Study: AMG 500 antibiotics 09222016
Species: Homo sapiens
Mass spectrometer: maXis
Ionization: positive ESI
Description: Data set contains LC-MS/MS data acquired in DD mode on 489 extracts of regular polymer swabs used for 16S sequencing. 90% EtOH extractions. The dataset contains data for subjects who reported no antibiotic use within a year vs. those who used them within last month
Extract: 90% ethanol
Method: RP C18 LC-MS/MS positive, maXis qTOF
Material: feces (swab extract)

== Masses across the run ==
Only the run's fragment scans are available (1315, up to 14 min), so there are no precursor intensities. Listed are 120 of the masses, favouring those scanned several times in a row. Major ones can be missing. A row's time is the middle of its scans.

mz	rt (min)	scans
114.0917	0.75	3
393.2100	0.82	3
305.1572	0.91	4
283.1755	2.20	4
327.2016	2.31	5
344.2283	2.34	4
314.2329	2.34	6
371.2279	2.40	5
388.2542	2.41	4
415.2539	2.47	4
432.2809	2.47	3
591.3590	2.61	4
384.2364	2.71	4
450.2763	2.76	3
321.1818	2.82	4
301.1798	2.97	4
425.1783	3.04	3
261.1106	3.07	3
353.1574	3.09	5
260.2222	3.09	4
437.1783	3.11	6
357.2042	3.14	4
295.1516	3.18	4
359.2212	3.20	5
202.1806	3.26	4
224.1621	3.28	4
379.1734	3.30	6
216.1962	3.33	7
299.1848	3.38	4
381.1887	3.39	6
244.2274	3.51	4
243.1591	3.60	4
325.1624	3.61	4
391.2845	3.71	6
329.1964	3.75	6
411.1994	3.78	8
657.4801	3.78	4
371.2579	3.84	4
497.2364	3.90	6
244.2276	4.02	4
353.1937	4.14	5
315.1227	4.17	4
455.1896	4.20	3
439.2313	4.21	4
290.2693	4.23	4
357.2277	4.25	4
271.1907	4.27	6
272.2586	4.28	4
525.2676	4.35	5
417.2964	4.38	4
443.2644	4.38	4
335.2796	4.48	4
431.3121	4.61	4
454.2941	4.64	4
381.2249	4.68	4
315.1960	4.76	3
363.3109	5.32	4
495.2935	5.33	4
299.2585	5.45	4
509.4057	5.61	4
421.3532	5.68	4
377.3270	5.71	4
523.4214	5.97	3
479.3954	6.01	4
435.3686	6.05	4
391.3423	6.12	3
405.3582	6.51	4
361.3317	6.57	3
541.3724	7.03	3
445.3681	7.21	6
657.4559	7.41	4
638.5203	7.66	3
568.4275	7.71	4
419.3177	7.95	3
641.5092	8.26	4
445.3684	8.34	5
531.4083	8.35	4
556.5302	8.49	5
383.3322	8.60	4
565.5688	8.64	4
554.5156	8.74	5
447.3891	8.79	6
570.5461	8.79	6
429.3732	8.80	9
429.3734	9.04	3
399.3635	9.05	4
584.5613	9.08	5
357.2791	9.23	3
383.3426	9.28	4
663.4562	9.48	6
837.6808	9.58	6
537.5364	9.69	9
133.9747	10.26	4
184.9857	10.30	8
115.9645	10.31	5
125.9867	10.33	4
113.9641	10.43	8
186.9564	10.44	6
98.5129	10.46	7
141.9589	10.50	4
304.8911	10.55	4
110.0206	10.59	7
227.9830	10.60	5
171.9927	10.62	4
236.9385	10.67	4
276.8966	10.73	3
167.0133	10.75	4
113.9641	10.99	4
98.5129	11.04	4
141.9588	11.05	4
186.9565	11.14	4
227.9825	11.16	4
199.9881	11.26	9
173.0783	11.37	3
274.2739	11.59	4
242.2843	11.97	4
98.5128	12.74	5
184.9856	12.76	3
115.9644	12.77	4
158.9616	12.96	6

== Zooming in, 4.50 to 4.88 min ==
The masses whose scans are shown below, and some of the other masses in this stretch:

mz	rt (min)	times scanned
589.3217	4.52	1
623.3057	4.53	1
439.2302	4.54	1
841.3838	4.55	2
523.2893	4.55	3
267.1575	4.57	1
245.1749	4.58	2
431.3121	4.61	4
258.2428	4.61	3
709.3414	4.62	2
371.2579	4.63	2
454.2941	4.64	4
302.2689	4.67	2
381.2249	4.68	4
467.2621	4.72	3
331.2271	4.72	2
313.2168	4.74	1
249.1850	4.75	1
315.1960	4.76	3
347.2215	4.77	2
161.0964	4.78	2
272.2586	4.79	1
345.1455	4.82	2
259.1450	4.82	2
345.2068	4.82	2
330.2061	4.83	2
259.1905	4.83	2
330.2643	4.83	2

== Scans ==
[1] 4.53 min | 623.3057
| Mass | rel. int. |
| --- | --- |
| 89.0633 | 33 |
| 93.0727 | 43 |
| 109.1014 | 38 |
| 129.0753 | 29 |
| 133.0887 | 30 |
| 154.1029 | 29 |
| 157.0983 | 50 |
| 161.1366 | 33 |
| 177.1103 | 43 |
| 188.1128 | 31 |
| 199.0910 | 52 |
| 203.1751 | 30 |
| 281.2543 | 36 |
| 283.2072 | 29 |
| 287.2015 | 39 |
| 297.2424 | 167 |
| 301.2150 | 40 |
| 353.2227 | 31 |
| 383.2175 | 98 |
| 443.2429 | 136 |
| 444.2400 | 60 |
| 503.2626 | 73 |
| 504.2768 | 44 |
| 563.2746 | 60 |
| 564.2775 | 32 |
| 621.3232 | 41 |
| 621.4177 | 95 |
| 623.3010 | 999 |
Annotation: Neutral losses: C6H12O6 to 443.2429. Small ions: 109.1014 C8H13+.

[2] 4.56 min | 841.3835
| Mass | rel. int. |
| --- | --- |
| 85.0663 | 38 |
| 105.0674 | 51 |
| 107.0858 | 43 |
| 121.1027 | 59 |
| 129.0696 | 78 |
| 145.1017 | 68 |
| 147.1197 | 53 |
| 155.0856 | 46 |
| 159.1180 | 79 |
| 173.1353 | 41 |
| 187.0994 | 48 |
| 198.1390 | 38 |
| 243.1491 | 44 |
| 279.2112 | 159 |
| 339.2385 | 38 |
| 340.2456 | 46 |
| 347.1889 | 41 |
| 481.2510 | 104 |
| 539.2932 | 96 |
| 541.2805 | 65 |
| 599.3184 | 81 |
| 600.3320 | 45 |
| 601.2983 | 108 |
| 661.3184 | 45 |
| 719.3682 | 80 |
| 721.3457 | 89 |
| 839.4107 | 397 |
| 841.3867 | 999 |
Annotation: Neutral losses: C6H12O6 to 661.3184. Small ions: 159.1180 C12H15+, 155.0856 C12H11+, 145.1017 C11H13+, 129.0696 C10H9+, 107.0858 C8H11+.

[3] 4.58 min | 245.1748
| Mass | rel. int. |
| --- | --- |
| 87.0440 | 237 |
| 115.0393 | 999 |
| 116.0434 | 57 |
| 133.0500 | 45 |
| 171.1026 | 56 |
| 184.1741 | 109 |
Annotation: Likely formula C13H24O4 ([M+H]+, ion C13H25O4+). Likely class: Fatty Acyls.
Peak formulas, by exact mass: 87.0440 C4H7O2+ (loss of C9H18O2); 115.0393 C5H7O3+ (loss of C8H18O); 133.0500 C5H9O4+ (loss of C8H16); 171.1026 C9H15O3+ (loss of C4H10O)
Possible structures for C13H24O4 [M+H]+ (probability): dibutyl pentanedioate, CCCCOC(=O)CCCC(=O)OCCCC 11%; bis(2-methylpropyl) pentanedioate, CC(C)COC(=O)CCCC(=O)OCC(C)C 9%; dibutyl 2-methylbutanedioate, CCCCOC(=O)CC(C)C(=O)OCCCC 6%; none of these 74%

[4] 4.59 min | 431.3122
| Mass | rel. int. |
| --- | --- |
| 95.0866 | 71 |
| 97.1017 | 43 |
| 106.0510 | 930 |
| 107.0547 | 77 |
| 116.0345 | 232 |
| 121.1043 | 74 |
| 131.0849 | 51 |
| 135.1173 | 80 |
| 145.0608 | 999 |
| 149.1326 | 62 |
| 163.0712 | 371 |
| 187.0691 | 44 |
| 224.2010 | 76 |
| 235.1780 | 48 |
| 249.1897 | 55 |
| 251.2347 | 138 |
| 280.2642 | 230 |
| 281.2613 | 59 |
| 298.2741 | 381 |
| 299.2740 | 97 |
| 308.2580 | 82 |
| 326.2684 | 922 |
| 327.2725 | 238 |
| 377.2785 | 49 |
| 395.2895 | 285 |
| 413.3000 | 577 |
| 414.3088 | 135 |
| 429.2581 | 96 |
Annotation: Likely formula C22H42N2O6 ([M+H]+, ion C22H43N2O6+). Likely class: Carboxylic acids and derivatives.
Peak formulas, by exact mass: 95.0866 C7H11+; 97.1017 C7H13+; 106.0510 C3H8NO3+; 116.0345 C4H6NO3+; 131.0849 C10H11+; 135.1173 C10H15+; 145.0608 C5H9N2O3+; 149.1326 C11H17+; 163.0712 C5H11N2O4+; 224.2010 C14H26NO+; 280.2642 C18H34NO+ (loss of C4H9NO5); 298.2741 C18H36NO2+ (loss of C4H7NO4); 308.2580 C19H34NO2+ (loss of C3H9NO4); 326.2684 C19H36NO3+ (loss of C3H7NO3); 377.2785 C22H37N2O3+ (loss of 3 H2O); 395.2895 C22H39N2O4+ (loss of 2 H2O); 413.3000 C22H41N2O5+ (loss of H2O)
Possible structures for C22H42N2O6 [M+H]+ (probability): N-3-hydroxy-13-methyl-hexadecanoyl glycyl-serine, CC(C)CCCCCCCCCCCC(O)CC(=O)NCC(=O)NC(CO)C(=O)O 46%; CCCCCCCCCCCCCCC(O)CC(=O)NCC(=O)NC(CO)C(=O)O (in silico) 4%; none of these 50%

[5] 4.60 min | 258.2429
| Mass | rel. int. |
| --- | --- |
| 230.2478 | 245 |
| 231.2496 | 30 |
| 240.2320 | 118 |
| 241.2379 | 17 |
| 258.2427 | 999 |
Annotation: Likely formula C15H31NO2 ([M+H]+, ion C15H32NO2+).
Peak formulas, by exact mass: 230.2478 C14H32NO+ (loss of CO); 240.2320 C15H30NO+ (loss of H2O); 258.2427 C15H32NO2+ (precursor)

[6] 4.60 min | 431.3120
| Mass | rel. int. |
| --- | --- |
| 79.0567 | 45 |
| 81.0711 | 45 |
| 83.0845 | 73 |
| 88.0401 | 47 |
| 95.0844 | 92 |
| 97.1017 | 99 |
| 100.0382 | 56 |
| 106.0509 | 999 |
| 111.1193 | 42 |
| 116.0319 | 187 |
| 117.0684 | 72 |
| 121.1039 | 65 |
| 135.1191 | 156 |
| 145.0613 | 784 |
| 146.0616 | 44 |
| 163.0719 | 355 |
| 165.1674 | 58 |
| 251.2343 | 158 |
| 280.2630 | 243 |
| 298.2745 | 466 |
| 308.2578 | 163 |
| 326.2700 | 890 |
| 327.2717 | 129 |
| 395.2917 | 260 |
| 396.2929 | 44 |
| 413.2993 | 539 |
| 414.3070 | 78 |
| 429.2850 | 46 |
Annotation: Likely formula C22H42N2O6 ([M+H]+, ion C22H43N2O6+). Likely class: Carboxylic acids and derivatives.
Peak formulas, by exact mass: 88.0401 C3H6NO2+; 97.1017 C7H13+; 106.0509 C3H8NO3+; 145.0613 C5H9N2O3+; 163.0719 C5H11N2O4+; 280.2630 C18H34NO+ (loss of C4H9NO5); 298.2745 C18H36NO2+ (loss of C4H7NO4); 308.2578 C19H34NO2+ (loss of C3H9NO4); 326.2700 C19H36NO3+ (loss of C3H7NO3); 395.2917 C22H39N2O4+ (loss of 2 H2O); 413.2993 C22H41N2O5+ (loss of H2O)
Possible structures for C22H42N2O6 [M+H]+ (probability): N-3-hydroxy-13-methyl-hexadecanoyl glycyl-serine, CC(C)CCCCCCCCCCCC(O)CC(=O)NCC(=O)NC(CO)C(=O)O 46%; CCCCCCCCCCCCCCC(O)CC(=O)NCC(=O)NC(CO)C(=O)O (in silico) 4%; none of these 50%

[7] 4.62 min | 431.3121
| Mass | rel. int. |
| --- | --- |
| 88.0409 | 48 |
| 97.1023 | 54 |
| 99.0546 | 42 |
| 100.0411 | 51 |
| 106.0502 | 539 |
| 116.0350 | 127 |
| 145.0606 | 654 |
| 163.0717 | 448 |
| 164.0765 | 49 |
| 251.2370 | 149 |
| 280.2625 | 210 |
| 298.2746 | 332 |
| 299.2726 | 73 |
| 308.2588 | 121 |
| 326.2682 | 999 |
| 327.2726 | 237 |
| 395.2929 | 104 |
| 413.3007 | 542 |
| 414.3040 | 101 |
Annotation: Likely formula C22H42N2O6 ([M+H]+, ion C22H43N2O6+). Likely class: Carboxylic acids and derivatives.
Peak formulas, by exact mass: 97.1023 C7H13+; 99.0546 C4H7N2O+; 106.0502 C3H8NO3+; 116.0350 C4H6NO3+; 145.0606 C5H9N2O3+; 163.0717 C5H11N2O4+; 251.2370 C17H31O+ (loss of C5H12N2O5); 280.2625 C18H34NO+ (loss of C4H9NO5); 298.2746 C18H36NO2+ (loss of C4H7NO4); 308.2588 C19H34NO2+ (loss of C3H9NO4); 326.2682 C19H36NO3+ (loss of C3H7NO3); 395.2929 C22H39N2O4+ (loss of 2 H2O); 413.3007 C22H41N2O5+ (loss of H2O)
Possible structures for C22H42N2O6 [M+H]+ (probability): N-3-hydroxy-13-methyl-hexadecanoyl glycyl-serine, CC(C)CCCCCCCCCCCC(O)CC(=O)NCC(=O)NC(CO)C(=O)O 46%; CCCCCCCCCCCCCCC(O)CC(=O)NCC(=O)NC(CO)C(=O)O (in silico) 4%; none of these 50%

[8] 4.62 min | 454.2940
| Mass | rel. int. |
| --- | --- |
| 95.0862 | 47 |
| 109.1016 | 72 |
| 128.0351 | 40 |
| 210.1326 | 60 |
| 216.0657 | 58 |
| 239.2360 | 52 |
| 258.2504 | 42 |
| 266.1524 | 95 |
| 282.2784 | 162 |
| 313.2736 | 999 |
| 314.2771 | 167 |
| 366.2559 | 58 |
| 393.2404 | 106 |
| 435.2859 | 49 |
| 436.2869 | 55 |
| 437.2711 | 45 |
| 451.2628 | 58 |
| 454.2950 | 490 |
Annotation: LPE 16:0, C21H44NO7P, [M+H]+; lysophosphatidylethanolamine by its class-specific fragments.
Peak formulas, by exact mass: 95.0862 C7H11+; 109.1016 C8H13+; 128.0351 C5H6NO3+; 239.2360 C16H31O+; 266.1524 C11H25NO4P+ (loss of C10H20O3); 282.2784 C18H36NO+ (loss of C3H9O6P); 313.2736 C19H37O3+ (loss of C2H8NO4P); 393.2404 C19H38O6P+ (loss of C2H7NO); 454.2950 C21H45NO7P+ (precursor)

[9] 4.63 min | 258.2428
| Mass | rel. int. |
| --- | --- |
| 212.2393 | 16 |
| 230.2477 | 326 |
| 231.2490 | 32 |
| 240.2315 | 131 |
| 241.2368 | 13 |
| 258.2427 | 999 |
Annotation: Likely formula C15H31NO2 ([M+H]+, ion C15H32NO2+).
Peak formulas, by exact mass: 230.2477 C14H32NO+ (loss of CO); 240.2315 C15H30NO+ (loss of H2O); 258.2427 C15H32NO2+ (precursor)

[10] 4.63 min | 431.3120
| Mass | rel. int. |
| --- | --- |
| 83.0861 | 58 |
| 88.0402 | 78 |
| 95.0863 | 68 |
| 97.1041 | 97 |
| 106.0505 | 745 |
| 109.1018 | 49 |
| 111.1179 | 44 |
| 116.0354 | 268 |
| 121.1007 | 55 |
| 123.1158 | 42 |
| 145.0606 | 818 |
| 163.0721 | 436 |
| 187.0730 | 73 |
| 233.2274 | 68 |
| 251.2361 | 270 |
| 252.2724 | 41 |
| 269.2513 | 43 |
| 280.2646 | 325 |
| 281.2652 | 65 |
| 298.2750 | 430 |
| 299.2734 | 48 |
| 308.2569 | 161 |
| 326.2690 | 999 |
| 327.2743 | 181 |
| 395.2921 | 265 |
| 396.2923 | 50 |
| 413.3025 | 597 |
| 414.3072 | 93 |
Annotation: Likely formula C22H42N2O6 ([M+H]+, ion C22H43N2O6+). Likely class: Carboxylic acids and derivatives.
Peak formulas, by exact mass: 83.0861 C6H11+; 88.0402 C3H6NO2+; 95.0863 C7H11+; 106.0505 C3H8NO3+; 109.1018 C8H13+; 111.1179 C8H15+; 116.0354 C4H6NO3+; 121.1007 C9H13+; 145.0606 C5H9N2O3+; 163.0721 C5H11N2O4+; 233.2274 C17H29+ (loss of C5H14N2O6); 251.2361 C17H31O+ (loss of C5H12N2O5); 280.2646 C18H34NO+ (loss of C4H9NO5); 298.2750 C18H36NO2+ (loss of C4H7NO4); 308.2569 C19H34NO2+ (loss of C3H9NO4); 326.2690 C19H36NO3+ (loss of C3H7NO3); 395.2921 C22H39N2O4+ (loss of 2 H2O); 413.3025 C22H41N2O5+ (loss of H2O)
Possible structures for C22H42N2O6 [M+H]+ (probability): N-3-hydroxy-13-methyl-hexadecanoyl glycyl-serine, CC(C)CCCCCCCCCCCC(O)CC(=O)NCC(=O)NC(CO)C(=O)O 46%; CCCCCCCCCCCCCCC(O)CC(=O)NCC(=O)NC(CO)C(=O)O (in silico) 4%; none of these 50%

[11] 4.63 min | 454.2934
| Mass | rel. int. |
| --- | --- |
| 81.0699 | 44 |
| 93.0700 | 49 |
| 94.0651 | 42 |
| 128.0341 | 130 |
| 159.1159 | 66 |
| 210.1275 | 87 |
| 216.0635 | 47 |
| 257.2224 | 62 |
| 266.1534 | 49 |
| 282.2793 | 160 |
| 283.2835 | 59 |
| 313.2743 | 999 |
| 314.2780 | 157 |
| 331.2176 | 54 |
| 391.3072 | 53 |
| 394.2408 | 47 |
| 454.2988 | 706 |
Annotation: Lipid: LPE 16:0 (C21H44NO7P, [M+H]+).
Peak formulas, by exact mass: 81.0699 C6H9+; 93.0700 C7H9+; 94.0651 C6H8N+; 128.0341 C5H6NO3+; 210.1275 C15H16N+; 216.0635 C5H15NO6P+; 266.1534 C11H25NO4P+ (loss of C10H20O3); 282.2793 C18H36NO+ (loss of C3H9O6P); 313.2743 C19H37O3+ (loss of C2H8NO4P); 454.2988 C21H45NO7P+ (precursor)

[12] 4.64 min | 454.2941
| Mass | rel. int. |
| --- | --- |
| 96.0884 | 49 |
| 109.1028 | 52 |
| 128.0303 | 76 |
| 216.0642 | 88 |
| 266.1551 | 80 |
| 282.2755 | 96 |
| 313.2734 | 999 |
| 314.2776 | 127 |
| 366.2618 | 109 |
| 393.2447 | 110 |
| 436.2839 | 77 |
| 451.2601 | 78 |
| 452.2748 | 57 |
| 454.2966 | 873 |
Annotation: [M+H]+ of LPE 16:0, C21H44NO7P (rule-based lipid annotation).
Peak formulas, by exact mass: 216.0642 C5H15NO6P+; 313.2734 C19H37O3+ (loss of C2H8NO4P); 436.2839 C21H43NO6P+ (loss of H2O); 454.2966 C21H45NO7P+ (precursor)

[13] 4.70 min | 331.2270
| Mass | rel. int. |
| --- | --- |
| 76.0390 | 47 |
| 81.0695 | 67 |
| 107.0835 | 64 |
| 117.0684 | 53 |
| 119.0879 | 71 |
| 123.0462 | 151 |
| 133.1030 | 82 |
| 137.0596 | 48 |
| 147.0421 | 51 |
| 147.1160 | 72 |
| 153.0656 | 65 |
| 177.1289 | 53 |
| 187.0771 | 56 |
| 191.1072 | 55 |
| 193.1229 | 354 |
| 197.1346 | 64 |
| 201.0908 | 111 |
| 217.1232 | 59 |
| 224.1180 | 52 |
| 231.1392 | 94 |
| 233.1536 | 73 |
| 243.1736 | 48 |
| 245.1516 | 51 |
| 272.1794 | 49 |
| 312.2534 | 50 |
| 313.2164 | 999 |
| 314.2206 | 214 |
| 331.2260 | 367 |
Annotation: Ion formula probably C21H31O3+. Another ion of the same compound would help confirm this.
Peak formulas, by exact mass: 81.0695 C6H9+; 137.0596 C8H9O2+ (loss of C13H22O); 191.1072 C12H15O2+ (loss of C9H16O); 193.1229 C12H17O2+ (loss of C9H14O); 201.0908 C13H13O2+ (loss of C8H18O); 217.1232 C14H17O2+ (loss of C7H14O); 231.1392 C15H19O2+ (loss of C6H12O); 233.1536 C15H21O2+ (loss of C6H10O); 243.1736 C17H23O+ (loss of C4H8O2); 313.2164 C21H29O2+ (loss of H2O); 331.2260 C21H31O3+ (precursor)

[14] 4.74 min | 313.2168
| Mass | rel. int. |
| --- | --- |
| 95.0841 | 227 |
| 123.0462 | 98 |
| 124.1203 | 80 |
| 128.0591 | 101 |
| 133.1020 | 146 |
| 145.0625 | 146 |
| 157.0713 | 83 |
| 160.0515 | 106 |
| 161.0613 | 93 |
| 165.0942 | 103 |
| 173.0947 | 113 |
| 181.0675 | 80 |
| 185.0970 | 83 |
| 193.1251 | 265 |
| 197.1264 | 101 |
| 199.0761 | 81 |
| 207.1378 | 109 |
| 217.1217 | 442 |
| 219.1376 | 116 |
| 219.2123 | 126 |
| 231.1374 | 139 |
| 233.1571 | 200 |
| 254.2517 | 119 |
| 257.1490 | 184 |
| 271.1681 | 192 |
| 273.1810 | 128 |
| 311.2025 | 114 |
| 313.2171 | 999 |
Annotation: The ion is C21H29O2+.

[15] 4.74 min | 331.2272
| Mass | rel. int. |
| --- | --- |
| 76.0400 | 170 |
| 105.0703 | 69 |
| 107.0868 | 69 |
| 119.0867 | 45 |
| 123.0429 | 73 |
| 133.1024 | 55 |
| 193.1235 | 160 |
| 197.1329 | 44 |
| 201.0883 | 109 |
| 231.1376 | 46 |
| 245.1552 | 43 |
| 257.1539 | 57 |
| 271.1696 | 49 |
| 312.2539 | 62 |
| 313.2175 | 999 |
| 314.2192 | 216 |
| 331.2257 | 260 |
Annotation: The ion is C21H31O3+.
Peak formulas, by exact mass: 105.0703 C8H9+; 119.0867 C9H11+; 133.1024 C10H13+ (loss of C11H18O3); 193.1235 C12H17O2+ (loss of C9H14O); 197.1329 C15H17+ (loss of C6H14O3); 231.1376 C15H19O2+ (loss of C6H12O); 245.1552 C16H21O2+ (loss of C5H10O); 257.1539 C17H21O2+ (loss of C4H10O); 271.1696 C18H23O2+ (loss of C3H8O); 313.2175 C21H29O2+ (loss of H2O); 331.2257 C21H31O3+ (precursor)

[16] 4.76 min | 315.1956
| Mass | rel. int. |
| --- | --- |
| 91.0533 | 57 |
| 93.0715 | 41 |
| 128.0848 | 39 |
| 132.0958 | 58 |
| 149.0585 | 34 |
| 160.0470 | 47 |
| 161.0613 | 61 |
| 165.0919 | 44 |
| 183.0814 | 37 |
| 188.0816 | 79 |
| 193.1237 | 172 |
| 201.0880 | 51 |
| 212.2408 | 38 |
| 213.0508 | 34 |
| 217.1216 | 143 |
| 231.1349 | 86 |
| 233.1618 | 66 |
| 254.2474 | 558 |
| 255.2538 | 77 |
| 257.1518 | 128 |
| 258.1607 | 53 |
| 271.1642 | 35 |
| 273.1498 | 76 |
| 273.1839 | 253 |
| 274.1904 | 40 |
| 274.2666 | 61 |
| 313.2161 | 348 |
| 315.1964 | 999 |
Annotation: The ion is C20H27O3+.

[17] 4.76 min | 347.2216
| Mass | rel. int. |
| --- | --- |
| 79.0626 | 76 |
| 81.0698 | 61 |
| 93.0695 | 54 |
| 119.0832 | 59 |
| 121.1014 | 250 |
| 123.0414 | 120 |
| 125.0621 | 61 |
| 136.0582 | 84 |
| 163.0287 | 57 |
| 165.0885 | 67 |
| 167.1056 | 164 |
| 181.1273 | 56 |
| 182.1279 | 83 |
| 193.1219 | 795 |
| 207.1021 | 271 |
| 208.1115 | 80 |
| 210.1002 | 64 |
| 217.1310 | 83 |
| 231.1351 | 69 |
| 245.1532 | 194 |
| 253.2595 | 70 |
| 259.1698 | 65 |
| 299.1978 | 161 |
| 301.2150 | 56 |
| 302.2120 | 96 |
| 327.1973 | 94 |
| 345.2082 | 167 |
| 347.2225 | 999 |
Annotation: The ion is C21H31O4+.
Peak formulas, by exact mass: 81.0698 C6H9+; 93.0695 C7H9+; 121.1014 C9H13+; 193.1219 C12H17O2+ (loss of C9H14O2); 207.1021 C12H15O3+ (loss of C9H16O); 245.1532 C16H21O2+ (loss of C5H10O2); 259.1698 C17H23O2+ (loss of C4H8O2); 301.2150 C20H29O2+ (loss of CH2O2); 347.2225 C21H31O4+ (precursor)
Possible structures for C21H30O4 [M+H]+ (probability): CCCCCc1cc(O)c2c(c1)OC(C)(C)C1CCC(OCO)=CC21 13%; 8,11-Dihydroxytetrahydrocannabinol, CCCCCc1cc(O)c2c(c1)OC(C)(C)C1CC(O)C(CO)=CC21 10%; CCCCCc1cc(O)c2c(c1)OC(C)(C)C1CCC(C(=O)O)CC21 (in silico) 3%; none of these 74%

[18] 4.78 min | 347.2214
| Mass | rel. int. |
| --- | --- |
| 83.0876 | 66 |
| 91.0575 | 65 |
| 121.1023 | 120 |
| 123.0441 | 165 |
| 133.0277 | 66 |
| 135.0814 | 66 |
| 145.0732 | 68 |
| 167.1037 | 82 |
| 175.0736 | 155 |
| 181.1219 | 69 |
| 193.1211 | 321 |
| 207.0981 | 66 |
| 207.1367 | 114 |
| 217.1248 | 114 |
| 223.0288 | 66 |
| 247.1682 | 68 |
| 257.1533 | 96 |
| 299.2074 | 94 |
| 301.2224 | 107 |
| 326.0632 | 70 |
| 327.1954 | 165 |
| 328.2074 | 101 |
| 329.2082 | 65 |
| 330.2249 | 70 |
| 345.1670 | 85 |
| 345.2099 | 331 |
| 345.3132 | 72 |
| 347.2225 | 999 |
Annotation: The ion is C21H31O4+. A better scan would help confirm this.

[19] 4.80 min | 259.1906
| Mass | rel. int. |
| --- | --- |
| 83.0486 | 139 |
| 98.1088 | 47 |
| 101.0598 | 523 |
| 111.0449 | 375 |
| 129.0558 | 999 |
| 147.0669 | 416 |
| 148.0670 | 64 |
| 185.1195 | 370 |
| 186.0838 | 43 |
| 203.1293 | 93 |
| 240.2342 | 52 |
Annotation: Level 2: dibutyladipate | C14H26O4 | [M+H]+ | O(CCCC)C(=O)CCCCC(=O)OCCCC. (Lipids and lipid-like molecules > Fatty Acyls).
Peak formulas, by exact mass: 83.0486 C5H7O+ (loss of C9H20O3); 101.0598 C5H9O2+ (*C(=O)OCCCC); 111.0449 C6H7O2+; 129.0558 C6H9O3+ (loss of C8H18O); 203.1293 C10H19O4+ (*OC(=O)CCCCC(=O)OCCCC)

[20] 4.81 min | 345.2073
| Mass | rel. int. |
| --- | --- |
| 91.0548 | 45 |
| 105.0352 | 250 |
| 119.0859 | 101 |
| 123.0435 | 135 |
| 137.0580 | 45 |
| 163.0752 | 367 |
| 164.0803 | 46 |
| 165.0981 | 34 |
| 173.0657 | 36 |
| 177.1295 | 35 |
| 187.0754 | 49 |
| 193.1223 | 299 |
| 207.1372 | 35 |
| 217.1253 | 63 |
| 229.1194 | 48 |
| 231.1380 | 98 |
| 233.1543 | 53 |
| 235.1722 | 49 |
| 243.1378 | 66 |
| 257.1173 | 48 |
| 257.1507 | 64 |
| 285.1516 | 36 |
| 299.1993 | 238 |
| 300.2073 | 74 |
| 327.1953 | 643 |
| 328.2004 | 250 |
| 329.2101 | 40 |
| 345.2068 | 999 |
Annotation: The ion is C21H29O4+.
Peak formulas, by exact mass: 91.0548 C7H7+; 119.0859 C9H11+; 123.0435 C7H7O2+; 163.0752 C10H11O2+ (loss of C11H18O2); 187.0754 C12H11O2+ (loss of C9H18O2); 193.1223 C12H17O2+ (loss of C9H12O2); 207.1372 C13H19O2+ (loss of C8H10O2); 231.1380 C15H19O2+ (loss of C6H10O2); 233.1543 C15H21O2+ (loss of C6H8O2); 243.1378 C16H19O2+ (loss of C5H10O2); 257.1173 C16H17O3+ (loss of C5H12O); 299.1993 C20H27O2+ (loss of CH2O2); 300.2073 C20H28O2+•; 327.1953 C21H27O3+ (loss of H2O); 345.2068 C21H29O4+ (precursor)

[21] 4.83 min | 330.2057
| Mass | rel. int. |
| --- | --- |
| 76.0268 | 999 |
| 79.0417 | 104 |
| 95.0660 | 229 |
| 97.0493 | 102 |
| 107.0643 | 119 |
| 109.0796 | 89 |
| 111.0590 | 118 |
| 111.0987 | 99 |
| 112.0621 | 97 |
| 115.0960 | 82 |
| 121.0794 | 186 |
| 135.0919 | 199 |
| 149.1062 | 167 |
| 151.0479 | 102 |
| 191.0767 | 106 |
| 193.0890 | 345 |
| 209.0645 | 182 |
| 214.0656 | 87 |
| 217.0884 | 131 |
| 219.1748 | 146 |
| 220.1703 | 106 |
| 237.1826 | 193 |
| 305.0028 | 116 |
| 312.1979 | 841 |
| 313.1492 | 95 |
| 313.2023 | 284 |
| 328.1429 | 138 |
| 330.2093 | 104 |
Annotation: Ion formula probably C20H28NO3+. Some main peaks are unassigned, so the spectrum may be mixed.

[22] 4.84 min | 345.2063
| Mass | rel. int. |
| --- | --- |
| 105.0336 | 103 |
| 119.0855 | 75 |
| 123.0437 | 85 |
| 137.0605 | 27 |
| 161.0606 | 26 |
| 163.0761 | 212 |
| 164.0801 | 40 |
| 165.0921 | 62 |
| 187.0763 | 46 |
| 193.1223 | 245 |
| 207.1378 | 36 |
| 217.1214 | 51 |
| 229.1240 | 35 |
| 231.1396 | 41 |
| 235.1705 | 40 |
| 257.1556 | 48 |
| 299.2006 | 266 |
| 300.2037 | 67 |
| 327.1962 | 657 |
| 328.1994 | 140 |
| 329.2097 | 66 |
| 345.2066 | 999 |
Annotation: [M+H]+ of C21H28O4; best candidate, uncertain: 11-Nor-9-carboxy-.DELTA.9-THC, CCCCCc1cc(O)c2c(c1)OC(C)(C)C1CCC(C(=O)O)=CC21.
Peak formulas, by exact mass: 105.0336 C7H5O+; 119.0855 C9H11+; 123.0437 C7H7O2+; 137.0605 C8H9O2+; 161.0606 C10H9O2+ (loss of C11H20O2); 163.0761 C10H11O2+ (loss of C11H18O2); 165.0921 C10H13O2+ (loss of C11H16O2); 187.0763 C12H11O2+ (loss of C9H18O2); 193.1223 C12H17O2+ (loss of C9H12O2); 207.1378 C13H19O2+ (loss of C8H10O2); 217.1214 C14H17O2+ (loss of C7H12O2); 229.1240 C15H17O2+ (loss of C6H12O2); 231.1396 C15H19O2+ (loss of C6H10O2); 235.1705 C15H23O2+ (loss of C6H6O2); 257.1556 C17H21O2+ (loss of C4H8O2); 299.2006 C20H27O2+ (loss of CH2O2); 327.1962 C21H27O3+ (loss of H2O); 345.2066 C21H29O4+ (precursor)
Possible structures for C21H28O4 [M+H]+ (probability): 11-Nor-9-carboxy-.DELTA.9-THC, CCCCCc1cc(O)c2c(c1)OC(C)(C)C1CCC(C(=O)O)=CC21 61%; C=C(C)C1CCC(C(=O)O)=CC1c1c(O)cc(CCCCC)cc1O 14%; none of these 25%

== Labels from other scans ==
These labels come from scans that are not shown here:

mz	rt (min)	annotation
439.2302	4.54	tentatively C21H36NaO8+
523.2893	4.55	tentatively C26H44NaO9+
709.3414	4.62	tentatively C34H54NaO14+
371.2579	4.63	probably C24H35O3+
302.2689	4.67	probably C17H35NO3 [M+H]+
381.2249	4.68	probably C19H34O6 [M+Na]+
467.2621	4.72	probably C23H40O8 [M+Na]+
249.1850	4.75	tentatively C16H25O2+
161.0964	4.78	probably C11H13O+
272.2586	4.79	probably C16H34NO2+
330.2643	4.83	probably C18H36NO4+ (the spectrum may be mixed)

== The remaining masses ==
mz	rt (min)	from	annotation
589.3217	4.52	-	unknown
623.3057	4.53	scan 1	unknown
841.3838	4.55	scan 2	unknown
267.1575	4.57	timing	probably [M+Na]+ of the molecule that gives 245.1749 (C13H24O4)
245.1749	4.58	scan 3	probably C13H24O4 [M+H]+
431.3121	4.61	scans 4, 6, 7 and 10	probably C22H42N2O6 [M+H]+
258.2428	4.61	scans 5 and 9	probably C15H31NO2 [M+H]+
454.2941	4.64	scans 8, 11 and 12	LPE 16:0, C21H44NO7P [M+H]+
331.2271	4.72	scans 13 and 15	tentatively C21H31O3+
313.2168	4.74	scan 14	probably C21H29O2+
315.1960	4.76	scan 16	probably C20H27O3+
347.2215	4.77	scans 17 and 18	C21H31O4+
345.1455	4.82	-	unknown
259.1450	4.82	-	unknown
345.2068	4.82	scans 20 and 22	tentatively 11-Nor-9-carboxy-.DELTA.9-THC, C21H28O4 [M+H]+
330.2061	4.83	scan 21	tentatively C20H28NO3+ (the spectrum may be mixed)
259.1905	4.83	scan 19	putatively dibutyladipate, C14H26O4 [M+H]+, usually a lab contaminant

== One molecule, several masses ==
- At 4.58 min, 2 masses probably come from one molecule, C13H24O4: 245.1749 [M+H]+ and 267.1575 [M+Na]+.